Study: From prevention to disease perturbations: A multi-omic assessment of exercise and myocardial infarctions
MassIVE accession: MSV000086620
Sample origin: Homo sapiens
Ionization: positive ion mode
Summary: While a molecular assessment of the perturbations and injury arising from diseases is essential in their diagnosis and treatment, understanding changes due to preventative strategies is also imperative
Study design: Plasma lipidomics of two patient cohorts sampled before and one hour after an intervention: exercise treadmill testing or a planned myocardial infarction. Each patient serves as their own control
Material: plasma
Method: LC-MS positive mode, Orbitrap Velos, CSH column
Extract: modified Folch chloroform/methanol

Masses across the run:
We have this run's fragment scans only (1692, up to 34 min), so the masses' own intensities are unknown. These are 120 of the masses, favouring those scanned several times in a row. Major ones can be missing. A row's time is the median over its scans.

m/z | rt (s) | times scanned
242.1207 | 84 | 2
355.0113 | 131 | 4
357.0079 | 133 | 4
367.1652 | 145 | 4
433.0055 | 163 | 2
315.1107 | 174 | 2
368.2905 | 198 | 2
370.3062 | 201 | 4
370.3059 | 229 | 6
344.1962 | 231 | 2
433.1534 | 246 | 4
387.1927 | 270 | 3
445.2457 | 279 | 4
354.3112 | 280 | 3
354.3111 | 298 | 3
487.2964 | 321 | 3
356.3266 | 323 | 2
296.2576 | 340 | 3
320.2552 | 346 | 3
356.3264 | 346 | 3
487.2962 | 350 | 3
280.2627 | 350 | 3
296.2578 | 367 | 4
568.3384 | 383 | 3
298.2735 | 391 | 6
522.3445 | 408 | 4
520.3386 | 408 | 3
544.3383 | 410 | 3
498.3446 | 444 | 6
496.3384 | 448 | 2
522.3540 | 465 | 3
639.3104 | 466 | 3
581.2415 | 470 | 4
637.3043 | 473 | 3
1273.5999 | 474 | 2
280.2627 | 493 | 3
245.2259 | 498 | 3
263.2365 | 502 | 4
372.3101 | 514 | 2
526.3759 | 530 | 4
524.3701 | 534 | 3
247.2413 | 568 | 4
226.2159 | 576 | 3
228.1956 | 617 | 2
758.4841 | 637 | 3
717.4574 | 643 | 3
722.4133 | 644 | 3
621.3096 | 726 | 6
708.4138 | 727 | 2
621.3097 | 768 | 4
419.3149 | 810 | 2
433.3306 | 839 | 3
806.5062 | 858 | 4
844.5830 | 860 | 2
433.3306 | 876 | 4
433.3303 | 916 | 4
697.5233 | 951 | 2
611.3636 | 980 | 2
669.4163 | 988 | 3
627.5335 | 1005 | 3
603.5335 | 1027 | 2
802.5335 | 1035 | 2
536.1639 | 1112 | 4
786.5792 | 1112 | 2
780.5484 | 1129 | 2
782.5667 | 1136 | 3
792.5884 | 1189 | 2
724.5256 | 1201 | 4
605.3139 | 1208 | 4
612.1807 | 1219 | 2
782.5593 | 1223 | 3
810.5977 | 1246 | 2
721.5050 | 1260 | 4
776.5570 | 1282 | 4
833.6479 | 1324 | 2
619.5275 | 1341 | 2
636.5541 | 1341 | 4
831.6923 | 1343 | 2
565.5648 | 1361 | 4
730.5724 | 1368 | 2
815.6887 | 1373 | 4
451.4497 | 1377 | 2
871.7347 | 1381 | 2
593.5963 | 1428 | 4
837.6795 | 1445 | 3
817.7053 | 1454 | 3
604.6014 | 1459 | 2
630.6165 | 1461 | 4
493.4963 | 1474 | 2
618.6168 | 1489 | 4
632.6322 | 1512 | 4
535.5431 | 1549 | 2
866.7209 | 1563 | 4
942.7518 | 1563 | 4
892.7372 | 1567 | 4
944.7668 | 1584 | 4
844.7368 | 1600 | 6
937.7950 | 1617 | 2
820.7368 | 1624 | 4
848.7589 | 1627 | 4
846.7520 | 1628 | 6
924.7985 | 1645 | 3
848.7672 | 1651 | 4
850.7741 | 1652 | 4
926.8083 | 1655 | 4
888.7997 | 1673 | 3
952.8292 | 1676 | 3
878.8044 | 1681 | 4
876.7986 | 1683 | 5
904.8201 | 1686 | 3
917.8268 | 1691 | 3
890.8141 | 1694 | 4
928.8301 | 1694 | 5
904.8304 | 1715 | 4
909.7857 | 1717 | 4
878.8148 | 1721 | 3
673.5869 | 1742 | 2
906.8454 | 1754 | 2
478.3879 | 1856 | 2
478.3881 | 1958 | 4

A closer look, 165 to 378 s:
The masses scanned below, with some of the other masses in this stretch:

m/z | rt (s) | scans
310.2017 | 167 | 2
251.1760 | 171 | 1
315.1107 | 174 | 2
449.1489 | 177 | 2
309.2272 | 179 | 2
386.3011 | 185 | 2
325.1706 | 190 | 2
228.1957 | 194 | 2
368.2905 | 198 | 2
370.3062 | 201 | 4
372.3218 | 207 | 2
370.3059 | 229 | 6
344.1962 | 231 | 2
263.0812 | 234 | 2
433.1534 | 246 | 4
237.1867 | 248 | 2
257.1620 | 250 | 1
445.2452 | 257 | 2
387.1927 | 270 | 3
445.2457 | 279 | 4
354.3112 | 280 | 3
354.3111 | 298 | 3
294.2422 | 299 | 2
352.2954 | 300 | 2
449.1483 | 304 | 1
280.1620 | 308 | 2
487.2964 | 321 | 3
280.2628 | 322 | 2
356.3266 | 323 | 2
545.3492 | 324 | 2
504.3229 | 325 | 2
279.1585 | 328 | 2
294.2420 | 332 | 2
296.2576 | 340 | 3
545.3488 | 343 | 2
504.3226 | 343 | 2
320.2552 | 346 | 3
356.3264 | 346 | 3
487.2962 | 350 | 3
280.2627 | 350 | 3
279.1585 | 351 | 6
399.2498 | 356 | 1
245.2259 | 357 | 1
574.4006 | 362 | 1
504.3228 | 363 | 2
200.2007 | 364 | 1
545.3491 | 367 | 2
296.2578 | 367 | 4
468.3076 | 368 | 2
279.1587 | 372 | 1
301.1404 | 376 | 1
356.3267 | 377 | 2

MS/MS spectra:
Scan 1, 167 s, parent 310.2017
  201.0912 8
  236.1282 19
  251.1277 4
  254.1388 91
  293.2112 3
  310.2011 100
[M+H]+ of nadolol (C17H27NO4); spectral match. CC(C)(C)NCC(O)COc1cccc2c1CC(O)C(O)C2.
Annotated peaks: 236.1282 = C13H18NO3+ | 254.1388 = C13H20NO4+ (*NCC(O)COc1cccc2c1CC(O)C(O)C2) | 310.2011 = precursor

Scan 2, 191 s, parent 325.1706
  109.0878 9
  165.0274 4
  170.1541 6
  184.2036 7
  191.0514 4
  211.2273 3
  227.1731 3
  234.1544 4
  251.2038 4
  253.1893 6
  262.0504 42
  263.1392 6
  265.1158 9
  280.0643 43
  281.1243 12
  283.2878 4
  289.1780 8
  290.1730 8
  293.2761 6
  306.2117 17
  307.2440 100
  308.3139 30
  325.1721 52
Composition C20H22FN2O+; not identified further. This scan alone may not settle the call. Some main peaks are unassigned, so the spectrum may be mixed.

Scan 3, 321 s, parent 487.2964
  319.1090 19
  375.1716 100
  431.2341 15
Tentatively CC(C)(C)c1cc2c(c(C(C)(C)C)c1)OP(=O)(O)Oc1c(cc(C(C)(C)C)cc1C(C)(C)C)C2 (C29H43O4P, [M+H]+). Class: Organic phosphoric acids and derivatives.
Annotated peaks: 319.1090 = C17H20O4P+ | 375.1716 = C21H28O4P+ | 431.2341 = C25H36O4P+
Candidates for C29H43O4P [M+H]+, with the chance of each: 54% CC(C)(C)c1cc2c(c(C(C)(C)C)c1)OP(=O)(O)Oc1c(cc(C(C)(C)C)cc1C(C)(C)C)C2 | 4% CC(C)(C)c1ccc2c(C(C)(C)C)c1Cc1c(C(C)(C)C)ccc(c1C(C)(C)C)OP(=O)(O)O2 | 4% COP1(=O)Oc2c(cc(C(C)(C)C)cc2C(C)(C)C)-c2cc(C(C)(C)C)cc(C(C)(C)C)c2O1 | 4% CC(C)(C)c1cc2c(c(C(C)(C)C)c1)Cc1c(cc(C(C)(C)C)cc1C(C)(C)C)OP(=O)(O)O2 | 34% not listed

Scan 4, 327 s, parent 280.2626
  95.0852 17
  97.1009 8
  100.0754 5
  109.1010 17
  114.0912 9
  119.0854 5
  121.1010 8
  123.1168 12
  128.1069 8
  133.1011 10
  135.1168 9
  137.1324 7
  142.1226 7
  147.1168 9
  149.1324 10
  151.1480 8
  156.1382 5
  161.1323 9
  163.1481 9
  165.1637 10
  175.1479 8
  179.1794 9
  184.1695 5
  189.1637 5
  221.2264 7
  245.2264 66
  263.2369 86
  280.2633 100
Ion C18H34NO+, likely [M+H]+ of C18H33NO; structure open.
Annotated peaks: 95.0852 = C7H11+ | 97.1009 = C7H13+ | 100.0754 = C5H10NO+ | 109.1010 = C8H13+ | 114.0912 = C6H12NO+ | 119.0854 = C9H11+ | 121.1010 = C9H13+ | 123.1168 = C9H15+ | 128.1069 = C7H14NO+ | 133.1011 = C10H13+ | 135.1168 = C10H15+ | 137.1324 = C10H17+ | 142.1226 = C8H16NO+ | 147.1168 = C11H15+ | 149.1324 = C11H17+ | 151.1480 = C11H19+ | 156.1382 = C9H18NO+ | 163.1481 = C12H19+ | 165.1637 = C12H21+ | 179.1794 = C13H23+ | 184.1695 = C11H22NO+ | 221.2264 = C16H29+ | 245.2264 = C18H29+ | 263.2369 = C18H31O+ | 280.2633 = precursor

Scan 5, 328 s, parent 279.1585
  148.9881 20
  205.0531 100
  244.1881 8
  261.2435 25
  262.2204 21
Composition C16H23O4+; not identified further. This scan alone may not settle the call. Some main peaks are unassigned, so the spectrum may be mixed.

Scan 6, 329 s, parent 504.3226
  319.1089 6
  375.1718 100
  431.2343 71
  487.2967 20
Comes out with scan 3, and the two masses fit one molecule, C29H43O4P, as [M+H]+ there and [M+NH4]+ here. That would make the ion C29H47NO4P+.
Annotated peaks: 319.1089 = C17H20O4P+ | 375.1718 = C21H28O4P+ | 431.2343 = C25H36O4P+ | 487.2967 = C29H44O4P+
Candidates for C29H43O4P [M+NH4]+, with the chance of each: 47% CC(C)(C)c1cc2c(c(C(C)(C)C)c1)OP(=O)(O)Oc1c(cc(C(C)(C)C)cc1C(C)(C)C)C2 | 53% not listed

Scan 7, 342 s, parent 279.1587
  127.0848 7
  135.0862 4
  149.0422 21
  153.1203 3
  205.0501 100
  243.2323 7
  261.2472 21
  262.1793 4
Composition C16H23O4+; not identified further. This scan alone may not settle the call. Some main peaks are unassigned, so the spectrum may be mixed.

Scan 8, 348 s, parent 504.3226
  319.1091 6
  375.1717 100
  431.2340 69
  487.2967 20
Ion formula probably C29H47NO4P+.
Annotated peaks: 319.1091 = C17H20O4P+ | 375.1717 = C21H28O4P+ | 431.2340 = C25H36O4P+ | 487.2967 = C29H44O4P+
Candidates for C29H43O4P [M+NH4]+, with the chance of each: 47% CC(C)(C)c1cc2c(c(C(C)(C)C)c1)OP(=O)(O)Oc1c(cc(C(C)(C)C)cc1C(C)(C)C)C2 | 53% not listed

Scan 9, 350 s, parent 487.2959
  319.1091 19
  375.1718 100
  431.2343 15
Tentatively CC(C)(C)c1cc2c(c(C(C)(C)C)c1)OP(=O)(O)Oc1c(cc(C(C)(C)C)cc1C(C)(C)C)C2 (C29H43O4P, [M+H]+). Class: Organic phosphoric acids and derivatives.
Annotated peaks: 319.1091 = C17H20O4P+ | 375.1718 = C21H28O4P+ | 431.2343 = C25H36O4P+
Candidates for C29H43O4P [M+H]+, with the chance of each: 54% CC(C)(C)c1cc2c(c(C(C)(C)C)c1)OP(=O)(O)Oc1c(cc(C(C)(C)C)cc1C(C)(C)C)C2 | 4% CC(C)(C)c1ccc2c(C(C)(C)C)c1Cc1c(C(C)(C)C)ccc(c1C(C)(C)C)OP(=O)(O)O2 | 4% COP1(=O)Oc2c(cc(C(C)(C)C)cc2C(C)(C)C)-c2cc(C(C)(C)C)cc(C(C)(C)C)c2O1 | 4% CC(C)(C)c1cc2c(c(C(C)(C)C)c1)Cc1c(cc(C(C)(C)C)cc1C(C)(C)C)OP(=O)(O)O2 | 34% not listed

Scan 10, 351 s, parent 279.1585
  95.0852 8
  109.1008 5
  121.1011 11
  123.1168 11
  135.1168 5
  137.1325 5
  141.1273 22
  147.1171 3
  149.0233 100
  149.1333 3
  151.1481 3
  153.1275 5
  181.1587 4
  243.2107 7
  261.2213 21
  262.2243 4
Ion C16H23O4+, likely [M+H]+ of C16H22O4; structure open. Class: Benzene and substituted derivatives.
Annotated peaks: 95.0852 = C7H11+ | 109.1008 = C8H13+ | 121.1011 = C9H13+ | 123.1168 = C9H15+ | 135.1168 = C10H15+ | 137.1325 = C10H17+ | 141.1273 = C9H17O+ | 149.0233 = C8H5O3+ | 153.1275 = C10H17O+
Candidates for C16H22O4 [M+H]+, with the chance of each: 20% Dibutyl phthalate, CCCCOC(=O)c1ccccc1C(=O)OCCCC | 7% Diisobutyl phthalate, CC(C)COC(=O)c1ccccc1C(=O)OCC(C)C | 5% Octyl hydrogen phthalate, CCCCCCCCOC(=O)c1ccccc1C(=O)O | 3% MEHP, CCCCC(CC)COC(=O)c1ccccc1C(=O)O | 65% not listed

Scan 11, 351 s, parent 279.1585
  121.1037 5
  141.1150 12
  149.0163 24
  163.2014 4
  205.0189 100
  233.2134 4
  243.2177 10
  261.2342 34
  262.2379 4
Composition C16H23O4+; not identified further. This scan alone may not settle the call. Some main peaks are unassigned, so the spectrum may be mixed.

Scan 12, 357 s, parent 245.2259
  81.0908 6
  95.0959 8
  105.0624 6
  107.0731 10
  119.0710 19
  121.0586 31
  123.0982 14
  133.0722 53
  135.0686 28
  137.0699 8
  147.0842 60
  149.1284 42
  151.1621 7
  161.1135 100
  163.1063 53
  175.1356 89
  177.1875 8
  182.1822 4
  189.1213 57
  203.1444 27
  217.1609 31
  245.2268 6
Ion formula probably C18H29+. This ion alone may not settle the call. Some main peaks are unassigned, so the spectrum may be mixed.

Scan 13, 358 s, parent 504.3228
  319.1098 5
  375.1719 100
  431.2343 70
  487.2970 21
Ion formula probably C29H47NO4P+.
Annotated peaks: 319.1098 = C17H20O4P+ | 375.1719 = C21H28O4P+ | 431.2343 = C25H36O4P+ | 487.2970 = C29H44O4P+
Candidates for C29H43O4P [M+NH4]+, with the chance of each: 47% CC(C)(C)c1cc2c(c(C(C)(C)C)c1)OP(=O)(O)Oc1c(cc(C(C)(C)C)cc1C(C)(C)C)C2 | 53% not listed

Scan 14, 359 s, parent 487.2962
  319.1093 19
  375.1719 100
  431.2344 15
Tentatively CC(C)(C)c1cc2c(c(C(C)(C)C)c1)OP(=O)(O)Oc1c(cc(C(C)(C)C)cc1C(C)(C)C)C2 (C29H43O4P, [M+H]+).
Annotated peaks: 319.1093 = C17H20O4P+ | 375.1719 = C21H28O4P+ | 431.2344 = C25H36O4P+
Candidates for C29H43O4P [M+H]+, with the chance of each: 54% CC(C)(C)c1cc2c(c(C(C)(C)C)c1)OP(=O)(O)Oc1c(cc(C(C)(C)C)cc1C(C)(C)C)C2 | 4% CC(C)(C)c1ccc2c(C(C)(C)C)c1Cc1c(C(C)(C)C)ccc(c1C(C)(C)C)OP(=O)(O)O2 | 4% COP1(=O)Oc2c(cc(C(C)(C)C)cc2C(C)(C)C)-c2cc(C(C)(C)C)cc(C(C)(C)C)c2O1 | 4% CC(C)(C)c1cc2c(c(C(C)(C)C)c1)Cc1c(cc(C(C)(C)C)cc1C(C)(C)C)OP(=O)(O)O2 | 34% not listed

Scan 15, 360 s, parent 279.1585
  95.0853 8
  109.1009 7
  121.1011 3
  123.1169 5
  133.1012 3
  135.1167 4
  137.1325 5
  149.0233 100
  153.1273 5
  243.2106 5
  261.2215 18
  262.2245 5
Ion C16H23O4+, likely [M+H]+ of C16H22O4; structure open.
Annotated peaks: 95.0853 = C7H11+ | 109.1009 = C8H13+ | 123.1169 = C9H15+ | 137.1325 = C10H17+ | 149.0233 = C8H5O3+ | 153.1273 = C10H17O+

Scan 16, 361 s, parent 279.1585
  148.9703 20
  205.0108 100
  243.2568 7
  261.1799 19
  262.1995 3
Composition C16H23O4+; not identified further. This scan alone may not settle the call. Some main peaks are unassigned, so the spectrum may be mixed.

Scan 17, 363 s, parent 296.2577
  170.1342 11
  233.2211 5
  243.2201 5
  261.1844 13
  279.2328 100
Composition C18H34NO2+; not identified further. This scan alone may not settle the call.

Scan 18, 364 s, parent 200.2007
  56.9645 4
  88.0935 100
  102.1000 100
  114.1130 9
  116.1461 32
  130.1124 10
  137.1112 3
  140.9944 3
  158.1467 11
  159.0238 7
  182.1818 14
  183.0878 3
Ion formula probably C12H26NO+. This scan alone may not settle the call. Some main peaks are unassigned, so the spectrum may be mixed.

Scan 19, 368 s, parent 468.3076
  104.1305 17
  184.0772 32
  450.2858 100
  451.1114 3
Composition C22H47NO7P+; not identified further. Some main peaks are unassigned, so the spectrum may be mixed.

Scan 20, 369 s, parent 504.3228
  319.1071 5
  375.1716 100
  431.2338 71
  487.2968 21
Ion formula probably C29H47NO4P+.
Annotated peaks: 375.1716 = C21H28O4P+ | 431.2338 = C25H36O4P+ | 487.2968 = C29H44O4P+
Candidates for C29H43O4P [M+NH4]+, with the chance of each: 47% CC(C)(C)c1cc2c(c(C(C)(C)C)c1)OP(=O)(O)Oc1c(cc(C(C)(C)C)cc1C(C)(C)C)C2 | 53% not listed

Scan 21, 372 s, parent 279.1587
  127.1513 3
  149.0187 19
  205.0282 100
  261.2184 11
Composition C16H23O4+; not identified further. This scan alone may not settle the call. Some main peaks are unassigned, so the spectrum may be mixed.

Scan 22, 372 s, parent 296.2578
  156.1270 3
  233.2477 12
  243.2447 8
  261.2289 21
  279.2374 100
Composition C18H34NO2+; not identified further. This scan alone may not settle the call. Some main peaks are unassigned, so the spectrum may be mixed.

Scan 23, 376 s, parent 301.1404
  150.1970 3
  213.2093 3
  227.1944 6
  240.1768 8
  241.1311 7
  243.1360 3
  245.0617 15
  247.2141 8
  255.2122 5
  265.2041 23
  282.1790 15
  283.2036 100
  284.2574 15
Composition C16H22NaO4+; not identified further. This ion alone may not settle the call.

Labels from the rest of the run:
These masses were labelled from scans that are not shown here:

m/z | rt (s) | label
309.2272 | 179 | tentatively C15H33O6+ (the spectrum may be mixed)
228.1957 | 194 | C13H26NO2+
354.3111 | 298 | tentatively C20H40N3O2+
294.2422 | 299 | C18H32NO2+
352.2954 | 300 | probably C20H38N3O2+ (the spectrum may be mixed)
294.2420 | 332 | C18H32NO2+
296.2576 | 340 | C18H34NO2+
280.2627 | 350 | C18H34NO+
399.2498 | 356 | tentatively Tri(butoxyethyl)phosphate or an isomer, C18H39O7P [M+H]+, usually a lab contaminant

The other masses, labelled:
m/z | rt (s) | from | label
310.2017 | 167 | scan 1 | putatively nadolol, C17H27NO4 [M+H]+
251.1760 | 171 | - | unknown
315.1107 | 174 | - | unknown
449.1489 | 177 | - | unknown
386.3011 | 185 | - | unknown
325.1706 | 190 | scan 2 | probably C20H22FN2O+ (the spectrum may be mixed)
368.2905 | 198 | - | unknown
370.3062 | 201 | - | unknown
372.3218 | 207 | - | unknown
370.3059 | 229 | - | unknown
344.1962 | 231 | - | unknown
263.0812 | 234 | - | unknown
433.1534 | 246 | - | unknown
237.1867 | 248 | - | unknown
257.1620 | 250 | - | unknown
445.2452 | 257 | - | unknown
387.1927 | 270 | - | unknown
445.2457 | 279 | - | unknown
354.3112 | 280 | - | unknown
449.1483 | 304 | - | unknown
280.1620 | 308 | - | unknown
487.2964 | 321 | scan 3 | tentatively CC(C)(C)c1cc2c(c(C(C)(C)C)c1)OP(=O)(O)Oc1c(cc(C(C)(C)C)cc1C(C)(C)C)C2, C29H43O4P [M+H]+, usually a lab contaminant
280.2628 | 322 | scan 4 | probably C18H33NO [M+H]+
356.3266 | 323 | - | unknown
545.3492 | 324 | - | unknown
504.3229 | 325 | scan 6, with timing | probably [M+NH4]+ of the molecule that gives 487.2964 (C29H43O4P), usually a lab contaminant
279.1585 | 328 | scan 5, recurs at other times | probably C16H23O4+ (the spectrum may be mixed) (perhaps background, or a peak's tail)
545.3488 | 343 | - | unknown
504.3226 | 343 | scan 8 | tentatively C29H47NO4P+
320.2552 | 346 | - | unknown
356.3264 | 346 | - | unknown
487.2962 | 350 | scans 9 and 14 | tentatively CC(C)(C)c1cc2c(c(C(C)(C)C)c1)OP(=O)(O)Oc1c(cc(C(C)(C)C)cc1C(C)(C)C)C2, C29H43O4P [M+H]+, usually a lab contaminant
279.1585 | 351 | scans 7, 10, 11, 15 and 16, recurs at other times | probably C16H22O4 [M+H]+ (perhaps background, or a peak's tail)
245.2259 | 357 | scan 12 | tentatively C18H29+ (the spectrum may be mixed)
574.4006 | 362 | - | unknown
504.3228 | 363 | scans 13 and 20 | tentatively C29H47NO4P+
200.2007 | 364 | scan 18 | tentatively C12H26NO+ (the spectrum may be mixed)
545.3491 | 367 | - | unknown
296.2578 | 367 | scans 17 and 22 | probably C18H34NO2+
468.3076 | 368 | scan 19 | probably C22H47NO7P+ (the spectrum may be mixed)
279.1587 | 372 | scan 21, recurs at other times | probably C16H23O4+ (the spectrum may be mixed) (perhaps background, or a peak's tail)
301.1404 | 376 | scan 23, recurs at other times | probably C16H22NaO4+ (perhaps background, or a peak's tail)
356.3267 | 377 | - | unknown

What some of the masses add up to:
- At 321 s, 2 masses probably come from one molecule, tentatively CC(C)(C)c1cc2c(c(C(C)(C)C)c1)OP(=O)(O)Oc1c(cc(C(C)(C)C)cc1C(C)(C)C)C2 (C29H43O4P), usually a lab contaminant: 487.2964 [M+H]+ and 504.3229 [M+NH4]+.